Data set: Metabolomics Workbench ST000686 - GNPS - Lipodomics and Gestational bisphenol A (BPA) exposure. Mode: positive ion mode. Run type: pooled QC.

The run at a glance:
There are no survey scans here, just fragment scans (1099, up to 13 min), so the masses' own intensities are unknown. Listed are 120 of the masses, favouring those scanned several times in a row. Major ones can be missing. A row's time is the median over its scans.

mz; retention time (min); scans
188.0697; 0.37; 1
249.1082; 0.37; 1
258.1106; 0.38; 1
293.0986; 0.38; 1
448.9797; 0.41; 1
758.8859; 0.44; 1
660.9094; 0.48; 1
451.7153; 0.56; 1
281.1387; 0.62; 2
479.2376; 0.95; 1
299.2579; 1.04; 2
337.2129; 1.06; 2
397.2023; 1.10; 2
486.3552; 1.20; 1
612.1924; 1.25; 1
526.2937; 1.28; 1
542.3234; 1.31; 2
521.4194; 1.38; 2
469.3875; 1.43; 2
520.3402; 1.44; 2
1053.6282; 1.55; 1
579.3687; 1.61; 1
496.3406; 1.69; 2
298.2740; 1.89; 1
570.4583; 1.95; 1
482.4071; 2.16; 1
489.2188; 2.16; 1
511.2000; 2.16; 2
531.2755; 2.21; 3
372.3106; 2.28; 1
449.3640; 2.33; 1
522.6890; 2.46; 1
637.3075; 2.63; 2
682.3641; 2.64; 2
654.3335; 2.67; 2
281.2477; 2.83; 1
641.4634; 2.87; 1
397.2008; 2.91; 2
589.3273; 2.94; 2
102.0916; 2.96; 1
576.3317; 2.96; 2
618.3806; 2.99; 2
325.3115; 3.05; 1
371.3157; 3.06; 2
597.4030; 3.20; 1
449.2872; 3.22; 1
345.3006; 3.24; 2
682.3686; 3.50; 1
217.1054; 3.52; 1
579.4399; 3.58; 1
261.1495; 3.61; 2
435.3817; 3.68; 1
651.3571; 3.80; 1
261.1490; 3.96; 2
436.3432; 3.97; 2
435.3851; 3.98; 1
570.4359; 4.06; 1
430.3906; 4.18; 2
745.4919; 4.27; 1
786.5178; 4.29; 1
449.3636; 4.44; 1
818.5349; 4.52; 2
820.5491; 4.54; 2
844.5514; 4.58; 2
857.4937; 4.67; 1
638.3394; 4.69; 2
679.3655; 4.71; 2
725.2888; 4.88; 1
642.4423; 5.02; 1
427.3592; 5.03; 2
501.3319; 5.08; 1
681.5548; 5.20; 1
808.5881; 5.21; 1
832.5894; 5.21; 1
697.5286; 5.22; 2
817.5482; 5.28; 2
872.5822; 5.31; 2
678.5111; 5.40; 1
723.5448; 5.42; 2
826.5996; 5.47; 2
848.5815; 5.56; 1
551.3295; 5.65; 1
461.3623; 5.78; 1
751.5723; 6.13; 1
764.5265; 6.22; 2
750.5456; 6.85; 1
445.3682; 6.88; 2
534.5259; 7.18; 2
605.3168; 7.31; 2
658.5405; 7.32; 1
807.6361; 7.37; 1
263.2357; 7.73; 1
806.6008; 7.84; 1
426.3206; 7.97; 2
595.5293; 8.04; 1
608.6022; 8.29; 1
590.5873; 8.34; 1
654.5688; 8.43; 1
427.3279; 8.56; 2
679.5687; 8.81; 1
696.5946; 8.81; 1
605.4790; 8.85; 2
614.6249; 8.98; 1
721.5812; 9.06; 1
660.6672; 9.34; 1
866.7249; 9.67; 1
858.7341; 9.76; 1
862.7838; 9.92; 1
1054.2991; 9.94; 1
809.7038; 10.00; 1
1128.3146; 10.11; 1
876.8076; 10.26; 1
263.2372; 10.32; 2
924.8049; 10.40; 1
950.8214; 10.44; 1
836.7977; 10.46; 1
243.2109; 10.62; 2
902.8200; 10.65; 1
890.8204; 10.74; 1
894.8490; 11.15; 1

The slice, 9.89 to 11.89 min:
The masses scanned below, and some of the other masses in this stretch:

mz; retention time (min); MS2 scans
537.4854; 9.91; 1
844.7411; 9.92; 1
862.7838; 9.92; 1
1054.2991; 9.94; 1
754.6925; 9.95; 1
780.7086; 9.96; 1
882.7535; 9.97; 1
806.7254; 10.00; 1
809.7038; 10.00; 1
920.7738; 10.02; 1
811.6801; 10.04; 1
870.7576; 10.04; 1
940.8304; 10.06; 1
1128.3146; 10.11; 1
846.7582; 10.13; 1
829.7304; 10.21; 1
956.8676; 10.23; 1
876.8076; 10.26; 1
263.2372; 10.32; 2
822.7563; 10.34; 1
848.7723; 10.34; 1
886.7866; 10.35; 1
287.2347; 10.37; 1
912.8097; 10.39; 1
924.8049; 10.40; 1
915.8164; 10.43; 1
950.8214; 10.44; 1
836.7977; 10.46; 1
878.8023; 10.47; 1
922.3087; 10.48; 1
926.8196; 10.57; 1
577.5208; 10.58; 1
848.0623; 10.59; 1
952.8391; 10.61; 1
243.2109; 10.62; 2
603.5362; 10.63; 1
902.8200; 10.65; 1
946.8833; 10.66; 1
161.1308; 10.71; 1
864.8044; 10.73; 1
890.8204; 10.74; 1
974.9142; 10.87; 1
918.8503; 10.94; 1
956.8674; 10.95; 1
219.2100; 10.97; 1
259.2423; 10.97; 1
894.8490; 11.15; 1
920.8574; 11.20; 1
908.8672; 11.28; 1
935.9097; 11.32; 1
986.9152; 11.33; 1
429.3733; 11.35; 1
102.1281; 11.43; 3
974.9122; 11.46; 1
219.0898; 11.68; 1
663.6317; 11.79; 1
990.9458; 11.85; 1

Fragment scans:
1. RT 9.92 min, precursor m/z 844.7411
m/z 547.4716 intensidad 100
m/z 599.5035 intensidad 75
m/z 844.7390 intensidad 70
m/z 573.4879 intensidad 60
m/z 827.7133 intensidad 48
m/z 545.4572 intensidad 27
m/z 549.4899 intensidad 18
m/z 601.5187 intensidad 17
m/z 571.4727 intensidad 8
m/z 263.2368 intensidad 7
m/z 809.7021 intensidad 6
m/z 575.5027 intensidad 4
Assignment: Level 3: TG 50:4 | C53H94O6 | [M+NH4]+. Only the total of carbons and double bonds is known.
Peaks:
m/z 263.2368 C18H31O+
m/z 545.4572 C35H61O4+
m/z 547.4716 C35H63O4+
m/z 549.4899 C35H65O4+
m/z 571.4727 C37H63O4+
m/z 573.4879 C37H65O4+
m/z 575.5027 C37H67O4+
m/z 599.5035 C39H67O4+
m/z 601.5187 C39H69O4+
m/z 809.7021 C53H93O5+ loss of H2O + NH3
m/z 827.7133 C53H95O6+ loss of NH3
m/z 844.7390 C53H98NO6+ (precursor)

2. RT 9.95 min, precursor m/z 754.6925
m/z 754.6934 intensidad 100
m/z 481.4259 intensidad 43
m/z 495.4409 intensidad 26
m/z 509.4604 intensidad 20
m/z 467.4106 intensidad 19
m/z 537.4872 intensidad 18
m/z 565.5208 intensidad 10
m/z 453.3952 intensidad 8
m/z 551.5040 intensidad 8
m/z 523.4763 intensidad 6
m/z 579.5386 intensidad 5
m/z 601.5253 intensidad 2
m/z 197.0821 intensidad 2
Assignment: Lipid: TG 43:0 (C46H88O6, [M+NH4]+). Only the total of carbons and double bonds is known.
Peaks:
m/z 453.3952 C28H53O4+
m/z 467.4106 C29H55O4+
m/z 481.4259 C30H57O4+
m/z 495.4409 C31H59O4+
m/z 537.4872 C34H65O4+
m/z 551.5040 C35H67O4+
m/z 565.5208 C36H69O4+ loss of C10H23NO2
m/z 754.6934 C46H92NO6+ (precursor)

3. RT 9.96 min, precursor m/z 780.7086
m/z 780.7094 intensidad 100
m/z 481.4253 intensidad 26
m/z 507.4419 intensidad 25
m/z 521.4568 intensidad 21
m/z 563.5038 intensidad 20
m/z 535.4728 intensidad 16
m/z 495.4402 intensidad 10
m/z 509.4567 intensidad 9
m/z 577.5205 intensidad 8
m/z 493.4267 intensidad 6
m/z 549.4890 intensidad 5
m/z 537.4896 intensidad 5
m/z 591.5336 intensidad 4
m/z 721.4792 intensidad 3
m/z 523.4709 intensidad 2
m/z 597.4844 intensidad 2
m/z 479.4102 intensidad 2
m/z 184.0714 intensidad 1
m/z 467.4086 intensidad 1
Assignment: triacylglycerol; TG 45:1; C48H90O6; [M+NH4]+. Sum composition; the individual chains are not resolved.
Peaks:
m/z 467.4086 C29H55O4+
m/z 479.4102 C30H55O4+
m/z 481.4253 C30H57O4+
m/z 493.4267 C31H57O4+
m/z 495.4402 C31H59O4+
m/z 507.4419 C32H59O4+
m/z 509.4567 C32H61O4+
m/z 521.4568 C33H61O4+
m/z 523.4709 C33H63O4+
m/z 535.4728 C34H63O4+
m/z 537.4896 C34H65O4+
m/z 549.4890 C35H65O4+
m/z 563.5038 C36H67O4+
m/z 577.5205 C37H69O4+
m/z 591.5336 C38H71O4+ loss of C10H23NO2
m/z 780.7094 C48H94NO6+ (precursor)

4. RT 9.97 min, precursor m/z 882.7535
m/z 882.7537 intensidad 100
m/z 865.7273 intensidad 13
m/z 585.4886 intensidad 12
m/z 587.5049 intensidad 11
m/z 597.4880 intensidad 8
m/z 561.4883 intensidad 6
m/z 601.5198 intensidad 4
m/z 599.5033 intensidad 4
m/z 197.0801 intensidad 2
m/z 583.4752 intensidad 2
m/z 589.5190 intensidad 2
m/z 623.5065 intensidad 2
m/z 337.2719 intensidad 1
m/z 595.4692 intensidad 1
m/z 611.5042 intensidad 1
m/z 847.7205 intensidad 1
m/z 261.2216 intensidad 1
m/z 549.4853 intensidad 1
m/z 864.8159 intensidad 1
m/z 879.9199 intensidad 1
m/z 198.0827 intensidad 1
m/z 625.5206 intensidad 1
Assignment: Lipid: TG 53:6 (C56H96O6, [M+NH4]+). Only the total of carbons and double bonds is known.
Peaks:
m/z 197.0801 C10H13O4+
m/z 261.2216 C18H29O+
m/z 337.2719 C21H37O3+
m/z 549.4853 C35H65O4+
m/z 561.4883 C36H65O4+
m/z 583.4752 C38H63O4+
m/z 585.4886 C38H65O4+
m/z 587.5049 C38H67O4+
m/z 589.5190 C38H69O4+
m/z 595.4692 C39H63O4+
m/z 597.4880 C39H65O4+
m/z 599.5033 C39H67O4+
m/z 601.5198 C39H69O4+
m/z 611.5042 C40H67O4+
m/z 623.5065 C41H67O4+
m/z 625.5206 C41H69O4+
m/z 847.7205 C56H95O5+ loss of H2O + NH3
m/z 865.7273 C56H97O6+ loss of NH3
m/z 882.7537 C56H100NO6+ (precursor)

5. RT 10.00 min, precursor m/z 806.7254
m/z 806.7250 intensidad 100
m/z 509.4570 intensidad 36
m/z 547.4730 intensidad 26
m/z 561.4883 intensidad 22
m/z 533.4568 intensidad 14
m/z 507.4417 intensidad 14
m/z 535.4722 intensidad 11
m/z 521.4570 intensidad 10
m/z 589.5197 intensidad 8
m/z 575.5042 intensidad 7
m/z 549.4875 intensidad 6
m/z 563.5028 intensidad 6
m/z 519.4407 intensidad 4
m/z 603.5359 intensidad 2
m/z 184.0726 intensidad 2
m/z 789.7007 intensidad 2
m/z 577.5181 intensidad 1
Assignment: triacylglycerol; TG 47:2; C50H92O6; [M+NH4]+.
Peaks:
m/z 507.4417 C32H59O4+
m/z 509.4570 C32H61O4+
m/z 519.4407 C33H59O4+
m/z 521.4570 C33H61O4+
m/z 533.4568 C34H61O4+
m/z 535.4722 C34H63O4+
m/z 547.4730 C35H63O4+
m/z 549.4875 C35H65O4+
m/z 561.4883 C36H65O4+
m/z 563.5028 C36H67O4+
m/z 575.5042 C37H67O4+
m/z 577.5181 C37H69O4+
m/z 589.5197 C38H69O4+
m/z 603.5359 C39H71O4+
m/z 789.7007 C50H93O6+ loss of NH3
m/z 806.7250 C50H96NO6+ (precursor)

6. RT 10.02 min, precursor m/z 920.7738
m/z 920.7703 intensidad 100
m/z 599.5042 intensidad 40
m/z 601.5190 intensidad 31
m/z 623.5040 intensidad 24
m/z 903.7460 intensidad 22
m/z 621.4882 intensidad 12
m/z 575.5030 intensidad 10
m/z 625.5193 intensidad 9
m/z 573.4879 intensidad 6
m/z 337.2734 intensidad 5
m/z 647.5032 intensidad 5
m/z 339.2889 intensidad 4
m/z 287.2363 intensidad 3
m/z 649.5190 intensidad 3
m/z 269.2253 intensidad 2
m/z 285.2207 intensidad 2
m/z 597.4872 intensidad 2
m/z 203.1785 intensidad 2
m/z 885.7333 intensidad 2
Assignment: triacylglycerol; TG 56:8; C59H98O6; [M+NH4]+.
Peaks:
m/z 203.1785 C15H23+
m/z 269.2253 C20H29+
m/z 285.2207 C20H29O+
m/z 287.2363 C20H31O+
m/z 337.2734 C21H37O3+
m/z 339.2889 C21H39O3+
m/z 573.4879 C37H65O4+
m/z 575.5030 C37H67O4+
m/z 597.4872 C39H65O4+
m/z 599.5042 C39H67O4+
m/z 601.5190 C39H69O4+
m/z 621.4882 C41H65O4+
m/z 623.5040 C41H67O4+
m/z 625.5193 C41H69O4+
m/z 647.5032 C43H67O4+
m/z 649.5190 C43H69O4+
m/z 885.7333 C59H97O5+ loss of H2O + NH3
m/z 903.7460 C59H99O6+ loss of NH3
m/z 920.7703 C59H102NO6+ (precursor)

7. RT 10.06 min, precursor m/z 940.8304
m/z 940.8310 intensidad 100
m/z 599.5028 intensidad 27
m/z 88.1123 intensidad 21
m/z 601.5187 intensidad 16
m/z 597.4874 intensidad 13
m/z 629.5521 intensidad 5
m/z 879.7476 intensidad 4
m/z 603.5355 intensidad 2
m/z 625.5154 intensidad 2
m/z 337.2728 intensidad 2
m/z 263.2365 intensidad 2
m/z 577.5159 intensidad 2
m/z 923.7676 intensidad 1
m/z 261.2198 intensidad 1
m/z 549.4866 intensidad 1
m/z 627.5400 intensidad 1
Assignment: Composition C60H110NO6+; not identified further. Estimated probability 0.92.
Peaks:
m/z 261.2198 C18H29O+
m/z 263.2365 C18H31O+
m/z 337.2728 C21H37O3+
m/z 549.4866 C35H65O4+
m/z 577.5159 C37H69O4+
m/z 597.4874 C39H65O4+
m/z 599.5028 C39H67O4+
m/z 601.5187 C39H69O4+
m/z 603.5355 C39H71O4+
m/z 625.5154 C41H69O4+
m/z 629.5521 C41H73O4+
m/z 940.8310 C60H110NO6+ (precursor)

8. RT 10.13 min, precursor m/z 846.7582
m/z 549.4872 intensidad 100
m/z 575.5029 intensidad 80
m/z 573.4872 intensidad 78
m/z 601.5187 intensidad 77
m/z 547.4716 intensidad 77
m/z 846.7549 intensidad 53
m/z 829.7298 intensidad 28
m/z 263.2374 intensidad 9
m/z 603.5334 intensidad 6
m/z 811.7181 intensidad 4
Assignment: [M+NH4]+ of TG 50:3, C53H96O6 (rule-based lipid annotation).
Peaks:
m/z 263.2374 C18H31O+
m/z 547.4716 C35H63O4+
m/z 549.4872 C35H65O4+
m/z 573.4872 C37H65O4+
m/z 575.5029 C37H67O4+
m/z 601.5187 C39H69O4+
m/z 603.5334 C39H71O4+
m/z 811.7181 C53H95O5+ loss of H2O + NH3
m/z 829.7298 C53H97O6+ loss of NH3
m/z 846.7549 C53H100NO6+ (precursor)

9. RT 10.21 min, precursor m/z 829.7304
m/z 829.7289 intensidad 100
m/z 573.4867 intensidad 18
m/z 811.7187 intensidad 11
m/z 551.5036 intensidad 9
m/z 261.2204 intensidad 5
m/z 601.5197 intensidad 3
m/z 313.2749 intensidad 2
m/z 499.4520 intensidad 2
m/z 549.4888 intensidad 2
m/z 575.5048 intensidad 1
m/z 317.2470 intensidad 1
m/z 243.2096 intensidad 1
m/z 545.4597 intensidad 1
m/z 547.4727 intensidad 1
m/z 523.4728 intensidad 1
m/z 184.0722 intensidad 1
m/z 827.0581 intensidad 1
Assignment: Elutes with scan 8, and together they fit one molecule, C53H96O6, as [M+NH4]+ there and [M+H]+ here. So this ion is probably C53H97O6+.
Peaks:
m/z 243.2096 C18H27+
m/z 261.2204 C18H29O+
m/z 313.2749 C19H37O3+
m/z 317.2470 C21H33O2+
m/z 499.4520 C34H59O2+
m/z 523.4728 C33H63O4+
m/z 547.4727 C35H63O4+
m/z 549.4888 C35H65O4+
m/z 551.5036 C35H67O4+
m/z 573.4867 C37H65O4+
m/z 575.5048 C37H67O4+
m/z 601.5197 C39H69O4+
m/z 811.7187 C53H95O5+ loss of H2O
m/z 829.7289 C53H97O6+ (precursor)

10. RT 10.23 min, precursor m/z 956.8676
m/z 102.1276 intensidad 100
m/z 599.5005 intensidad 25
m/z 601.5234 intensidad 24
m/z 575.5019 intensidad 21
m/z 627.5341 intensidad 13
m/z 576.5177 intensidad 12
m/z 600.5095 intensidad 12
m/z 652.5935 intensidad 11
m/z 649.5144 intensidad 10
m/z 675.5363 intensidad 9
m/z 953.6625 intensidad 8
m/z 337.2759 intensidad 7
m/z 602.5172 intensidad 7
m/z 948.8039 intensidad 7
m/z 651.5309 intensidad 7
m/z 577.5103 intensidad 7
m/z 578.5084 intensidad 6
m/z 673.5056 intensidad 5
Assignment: Composition C61H114NO6+; not identified further. Estimated probability 0.98.
Peaks:
m/z 575.5019 C37H67O4+
m/z 576.5177 C33H70NO6+
m/z 599.5005 C39H67O4+
m/z 600.5095 C39H68O4+•
m/z 602.5172 C38H68NO4+
m/z 627.5341 C41H71O4+

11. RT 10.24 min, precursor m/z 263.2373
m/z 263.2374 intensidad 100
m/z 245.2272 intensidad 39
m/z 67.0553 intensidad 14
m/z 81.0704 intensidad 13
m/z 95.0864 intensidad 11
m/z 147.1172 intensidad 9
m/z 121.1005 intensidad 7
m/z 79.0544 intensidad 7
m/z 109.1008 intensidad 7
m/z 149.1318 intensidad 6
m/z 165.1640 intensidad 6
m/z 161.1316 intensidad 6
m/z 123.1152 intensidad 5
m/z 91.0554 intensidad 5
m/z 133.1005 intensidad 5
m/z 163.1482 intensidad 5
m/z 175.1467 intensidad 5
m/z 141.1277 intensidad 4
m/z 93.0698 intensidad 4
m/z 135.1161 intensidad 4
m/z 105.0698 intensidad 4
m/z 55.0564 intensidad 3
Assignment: Composition C18H31O+; not identified further. Estimated probability 1.00.
Peaks:
m/z 79.0544 C6H7+ loss of C12H24O
m/z 81.0704 C6H9+ loss of C12H22O
m/z 93.0698 C7H9+ loss of C11H22O
m/z 95.0864 C7H11+ loss of C11H20O
m/z 105.0698 C8H9+ loss of C10H22O
m/z 109.1008 C8H13+ loss of C10H18O
m/z 121.1005 C9H13+ loss of C9H18O
m/z 133.1005 C10H13+ loss of C8H18O
m/z 135.1161 C10H15+ loss of C8H16O
m/z 141.1277 C9H17O+ loss of C9H14
m/z 147.1172 C11H15+ loss of C7H16O
m/z 149.1318 C11H17+ loss of C7H14O
m/z 161.1316 C12H17+ loss of C6H14O
m/z 163.1482 C12H19+ loss of C6H12O
m/z 165.1640 C12H21+ loss of C6H10O
m/z 245.2272 C18H29+ loss of H2O
m/z 263.2374 C18H31O+ (precursor)

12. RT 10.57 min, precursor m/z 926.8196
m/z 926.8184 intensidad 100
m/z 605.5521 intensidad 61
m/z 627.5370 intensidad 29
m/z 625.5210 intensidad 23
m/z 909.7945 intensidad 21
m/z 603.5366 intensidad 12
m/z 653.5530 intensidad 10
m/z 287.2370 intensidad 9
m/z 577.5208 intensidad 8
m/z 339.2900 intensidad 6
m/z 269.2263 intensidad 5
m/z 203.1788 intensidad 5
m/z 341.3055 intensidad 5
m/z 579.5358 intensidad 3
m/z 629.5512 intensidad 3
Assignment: Composition C59H108NO6+; not identified further. Estimated probability 0.99.
Peaks:
m/z 203.1788 C15H23+
m/z 269.2263 C20H29+
m/z 287.2370 C20H31O+
m/z 339.2900 C21H39O3+
m/z 341.3055 C21H41O3+
m/z 579.5358 C37H71O4+
m/z 603.5366 C39H71O4+
m/z 625.5210 C41H69O4+
m/z 627.5370 C41H71O4+
m/z 629.5512 C41H73O4+
m/z 653.5530 C43H73O4+
m/z 909.7945 C59H105O6+ loss of NH3
m/z 926.8184 C59H108NO6+ (precursor)

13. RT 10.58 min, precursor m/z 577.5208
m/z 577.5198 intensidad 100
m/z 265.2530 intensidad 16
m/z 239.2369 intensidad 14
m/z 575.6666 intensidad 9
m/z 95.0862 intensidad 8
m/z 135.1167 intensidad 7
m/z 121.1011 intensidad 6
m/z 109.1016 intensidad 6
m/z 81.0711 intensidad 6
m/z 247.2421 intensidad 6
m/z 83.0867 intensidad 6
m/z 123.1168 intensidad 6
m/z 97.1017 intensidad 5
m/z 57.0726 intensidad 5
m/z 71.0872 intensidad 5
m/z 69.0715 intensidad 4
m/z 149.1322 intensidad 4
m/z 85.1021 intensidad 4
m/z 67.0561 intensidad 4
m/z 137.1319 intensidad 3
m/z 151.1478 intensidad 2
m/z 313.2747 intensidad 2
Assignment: Composition C37H69O4+; not identified further. Estimated probability 1.00. Class: Glycerolipids.
Peaks:
m/z 95.0862 C7H11+
m/z 97.1017 C7H13+
m/z 109.1016 C8H13+
m/z 121.1011 C9H13+
m/z 123.1168 C9H15+
m/z 135.1167 C10H15+
m/z 137.1319 C10H17+
m/z 149.1322 C11H17+
m/z 151.1478 C11H19+
m/z 239.2369 C16H31O+
m/z 247.2421 C18H31+
m/z 265.2530 C18H33O+
m/z 313.2747 C19H37O3+
m/z 577.5198 C37H69O4+ (precursor)

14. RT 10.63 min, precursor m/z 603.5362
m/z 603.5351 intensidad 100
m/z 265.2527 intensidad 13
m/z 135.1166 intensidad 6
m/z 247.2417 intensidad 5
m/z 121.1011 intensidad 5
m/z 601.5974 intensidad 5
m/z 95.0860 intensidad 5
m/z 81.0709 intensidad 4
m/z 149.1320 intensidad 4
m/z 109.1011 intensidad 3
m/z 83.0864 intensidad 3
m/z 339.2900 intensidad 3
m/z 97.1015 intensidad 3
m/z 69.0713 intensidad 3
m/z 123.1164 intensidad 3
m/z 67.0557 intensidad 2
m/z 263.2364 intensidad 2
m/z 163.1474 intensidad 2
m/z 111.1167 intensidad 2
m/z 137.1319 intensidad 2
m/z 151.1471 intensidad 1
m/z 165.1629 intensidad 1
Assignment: Likely formula C39H72O5 ([M+H-H2O]+, ion C39H71O4+). Estimated probability 0.92.
Peaks:
m/z 83.0864 C6H11+
m/z 95.0860 C7H11+
m/z 97.1015 C7H13+
m/z 109.1011 C8H13+
m/z 111.1167 C8H15+
m/z 121.1011 C9H13+
m/z 123.1164 C9H15+
m/z 135.1166 C10H15+
m/z 137.1319 C10H17+
m/z 149.1320 C11H17+
m/z 151.1471 C11H19+
m/z 163.1474 C12H19+
m/z 165.1629 C12H21+
m/z 247.2417 C18H31+
m/z 263.2364 C18H31O+
m/z 265.2527 C18H33O+
m/z 339.2900 C21H39O3+
m/z 603.5351 C39H71O4+ (precursor)

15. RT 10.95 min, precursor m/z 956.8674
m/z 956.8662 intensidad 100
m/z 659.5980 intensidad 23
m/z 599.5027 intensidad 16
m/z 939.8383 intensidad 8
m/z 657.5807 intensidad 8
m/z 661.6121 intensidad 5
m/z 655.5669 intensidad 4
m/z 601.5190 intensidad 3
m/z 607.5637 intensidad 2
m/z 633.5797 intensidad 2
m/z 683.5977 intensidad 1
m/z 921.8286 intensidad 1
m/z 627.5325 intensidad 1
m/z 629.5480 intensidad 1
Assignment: Level 3: TG 58:4 | C61H110O6 | [M+NH4]+.
Peaks:
m/z 599.5027 C39H67O4+
m/z 601.5190 C39H69O4+
m/z 607.5637 C39H75O4+
m/z 627.5325 C41H71O4+
m/z 629.5480 C41H73O4+
m/z 633.5797 C41H77O4+
m/z 655.5669 C43H75O4+
m/z 657.5807 C43H77O4+
m/z 659.5980 C43H79O4+
m/z 661.6121 C43H81O4+
m/z 683.5977 C45H79O4+
m/z 921.8286 C61H109O5+ loss of H2O + NH3
m/z 939.8383 C61H111O6+ loss of NH3
m/z 956.8662 C61H114NO6+ (precursor)

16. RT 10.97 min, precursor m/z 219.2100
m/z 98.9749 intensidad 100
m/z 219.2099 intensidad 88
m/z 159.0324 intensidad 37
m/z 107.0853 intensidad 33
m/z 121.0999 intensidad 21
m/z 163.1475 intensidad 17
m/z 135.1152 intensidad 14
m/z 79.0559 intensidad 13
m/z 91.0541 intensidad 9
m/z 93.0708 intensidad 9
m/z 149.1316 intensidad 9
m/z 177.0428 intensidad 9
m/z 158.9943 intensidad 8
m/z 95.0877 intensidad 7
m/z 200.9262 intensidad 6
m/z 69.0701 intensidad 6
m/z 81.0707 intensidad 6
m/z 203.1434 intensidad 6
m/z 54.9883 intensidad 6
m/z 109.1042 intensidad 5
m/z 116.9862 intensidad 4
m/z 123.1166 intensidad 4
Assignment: Best ion formula, uncertain: C16H27+. The call may need more than this one scan.

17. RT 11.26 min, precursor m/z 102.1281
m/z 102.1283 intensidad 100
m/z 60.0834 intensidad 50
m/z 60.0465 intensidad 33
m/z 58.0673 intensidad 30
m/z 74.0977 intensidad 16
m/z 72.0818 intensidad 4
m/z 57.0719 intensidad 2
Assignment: Best ion formula, uncertain: C6H16N+.

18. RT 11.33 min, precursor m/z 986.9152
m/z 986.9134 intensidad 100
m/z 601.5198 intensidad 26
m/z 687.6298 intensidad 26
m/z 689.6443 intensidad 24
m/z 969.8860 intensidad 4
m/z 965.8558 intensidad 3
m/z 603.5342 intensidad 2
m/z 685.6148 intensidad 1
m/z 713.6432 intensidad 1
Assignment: [M+NH4]+ of TG 60:3, C63H116O6 (rule-based lipid annotation).
Peaks:
m/z 601.5198 C39H69O4+
m/z 603.5342 C39H71O4+
m/z 685.6148 C45H81O4+
m/z 687.6298 C45H83O4+
m/z 689.6443 C45H85O4+
m/z 713.6432 C47H85O4+
m/z 969.8860 C63H117O6+ loss of NH3
m/z 986.9134 C63H120NO6+ (precursor)

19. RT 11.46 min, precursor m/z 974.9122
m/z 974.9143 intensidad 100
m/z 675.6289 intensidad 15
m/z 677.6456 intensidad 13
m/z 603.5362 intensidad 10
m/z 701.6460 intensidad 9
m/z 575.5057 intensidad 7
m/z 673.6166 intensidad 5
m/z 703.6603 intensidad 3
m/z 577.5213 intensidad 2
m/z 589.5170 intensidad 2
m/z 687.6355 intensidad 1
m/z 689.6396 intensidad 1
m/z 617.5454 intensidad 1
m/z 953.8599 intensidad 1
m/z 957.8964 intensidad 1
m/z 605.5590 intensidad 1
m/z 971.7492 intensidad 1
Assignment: Composition C62H120NO6+; not identified further. Estimated probability 1.00.
Peaks:
m/z 575.5057 C37H67O4+
m/z 577.5213 C37H69O4+
m/z 589.5170 C38H69O4+
m/z 603.5362 C39H71O4+
m/z 675.6289 C44H83O4+
m/z 677.6456 C44H85O4+
m/z 689.6396 C45H85O4+
m/z 701.6460 C46H85O4+
m/z 703.6603 C46H87O4+
m/z 974.9143 C62H120NO6+ (precursor)

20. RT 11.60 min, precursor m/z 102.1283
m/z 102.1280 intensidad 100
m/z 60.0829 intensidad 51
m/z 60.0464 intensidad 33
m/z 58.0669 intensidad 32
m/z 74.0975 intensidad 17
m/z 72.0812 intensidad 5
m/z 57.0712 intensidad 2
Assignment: Best ion formula, uncertain: C6H16N+.

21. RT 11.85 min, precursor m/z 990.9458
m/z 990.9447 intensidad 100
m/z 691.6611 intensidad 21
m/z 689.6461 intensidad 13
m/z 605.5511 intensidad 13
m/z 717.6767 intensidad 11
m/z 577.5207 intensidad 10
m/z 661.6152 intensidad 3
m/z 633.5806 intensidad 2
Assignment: [M+NH4]+ of TG 60:1, C63H120O6 (rule-based lipid annotation). Sum composition; the individual chains are not resolved.
Peaks:
m/z 577.5207 C37H69O4+
m/z 605.5511 C39H73O4+
m/z 633.5806 C41H77O4+
m/z 661.6152 C43H81O4+
m/z 689.6461 C45H85O4+
m/z 691.6611 C45H87O4+
m/z 717.6767 C47H89O4+
m/z 990.9447 C63H124NO6+ (precursor)

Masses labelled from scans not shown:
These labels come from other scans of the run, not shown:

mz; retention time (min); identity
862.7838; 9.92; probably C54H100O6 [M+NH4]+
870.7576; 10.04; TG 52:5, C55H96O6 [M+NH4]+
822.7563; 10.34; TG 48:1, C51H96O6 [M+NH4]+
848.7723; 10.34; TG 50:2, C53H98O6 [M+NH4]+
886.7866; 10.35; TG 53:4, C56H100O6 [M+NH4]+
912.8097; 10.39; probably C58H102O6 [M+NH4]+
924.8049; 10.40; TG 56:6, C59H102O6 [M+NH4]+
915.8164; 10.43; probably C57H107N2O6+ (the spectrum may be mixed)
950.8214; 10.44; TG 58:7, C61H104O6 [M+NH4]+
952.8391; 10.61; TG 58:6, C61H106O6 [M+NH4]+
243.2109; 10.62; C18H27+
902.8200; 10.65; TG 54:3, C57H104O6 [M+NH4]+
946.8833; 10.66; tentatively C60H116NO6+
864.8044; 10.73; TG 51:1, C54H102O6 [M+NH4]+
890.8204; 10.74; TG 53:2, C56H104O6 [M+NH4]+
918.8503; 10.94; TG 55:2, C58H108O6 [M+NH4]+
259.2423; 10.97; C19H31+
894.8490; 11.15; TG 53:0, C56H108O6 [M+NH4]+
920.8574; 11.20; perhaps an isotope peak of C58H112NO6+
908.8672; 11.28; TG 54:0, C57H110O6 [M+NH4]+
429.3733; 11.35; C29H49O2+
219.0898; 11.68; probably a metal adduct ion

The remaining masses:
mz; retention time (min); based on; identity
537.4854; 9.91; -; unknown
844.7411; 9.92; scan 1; TG 50:4, C53H94O6 [M+NH4]+
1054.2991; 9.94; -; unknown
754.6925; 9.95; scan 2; TG 43:0, C46H88O6 [M+NH4]+
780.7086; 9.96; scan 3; TG 45:1, C48H90O6 [M+NH4]+
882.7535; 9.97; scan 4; TG 53:6, C56H96O6 [M+NH4]+
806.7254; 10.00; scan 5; TG 47:2, C50H92O6 [M+NH4]+
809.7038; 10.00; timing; probably [M+H-H2O]+ of the molecule that gives 844.7411 (TG 50:4)
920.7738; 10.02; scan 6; TG 56:8, C59H98O6 [M+NH4]+
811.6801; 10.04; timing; probably [M+Na]+ of the molecule that gives 806.7254 (TG 47:2)
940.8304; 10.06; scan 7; C60H110NO6+
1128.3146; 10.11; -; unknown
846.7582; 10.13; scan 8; TG 50:3, C53H96O6 [M+NH4]+
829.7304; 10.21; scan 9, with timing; probably [M+H]+ of the molecule that gives 846.7582 (TG 50:3)
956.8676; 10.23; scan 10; C61H114NO6+
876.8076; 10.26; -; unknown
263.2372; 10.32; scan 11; C18H31O+
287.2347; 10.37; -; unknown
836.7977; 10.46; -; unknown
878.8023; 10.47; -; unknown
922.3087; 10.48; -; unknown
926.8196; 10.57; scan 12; C59H108NO6+
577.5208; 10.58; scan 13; C37H69O4+
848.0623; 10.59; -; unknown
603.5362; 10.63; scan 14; probably C39H72O5 [M+H-H2O]+
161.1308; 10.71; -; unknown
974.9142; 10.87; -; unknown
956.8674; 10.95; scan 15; TG 58:4, C61H110O6 [M+NH4]+
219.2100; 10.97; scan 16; tentatively C16H27+
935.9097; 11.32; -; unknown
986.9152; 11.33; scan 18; TG 60:3, C63H116O6 [M+NH4]+
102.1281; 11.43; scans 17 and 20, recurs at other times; tentatively C6H16N+ (perhaps background, or a peak's tail)
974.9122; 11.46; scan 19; C62H120NO6+
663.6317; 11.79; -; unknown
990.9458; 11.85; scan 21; TG 60:1, C63H120O6 [M+NH4]+

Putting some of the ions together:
- At 9.92 min, 2 masses probably come from one molecule, TG 50:4 (C53H94O6): 844.7411 [M+NH4]+ and 809.7038 [M+H-H2O]+.
- At 10.00 min, 2 masses probably come from one molecule, TG 47:2 (C50H92O6): 806.7254 [M+NH4]+ and 811.6801 [M+Na]+.
- At 10.13 min, 2 masses probably come from one molecule, TG 50:3 (C53H96O6): 846.7582 [M+NH4]+ and 829.7304 [M+H]+.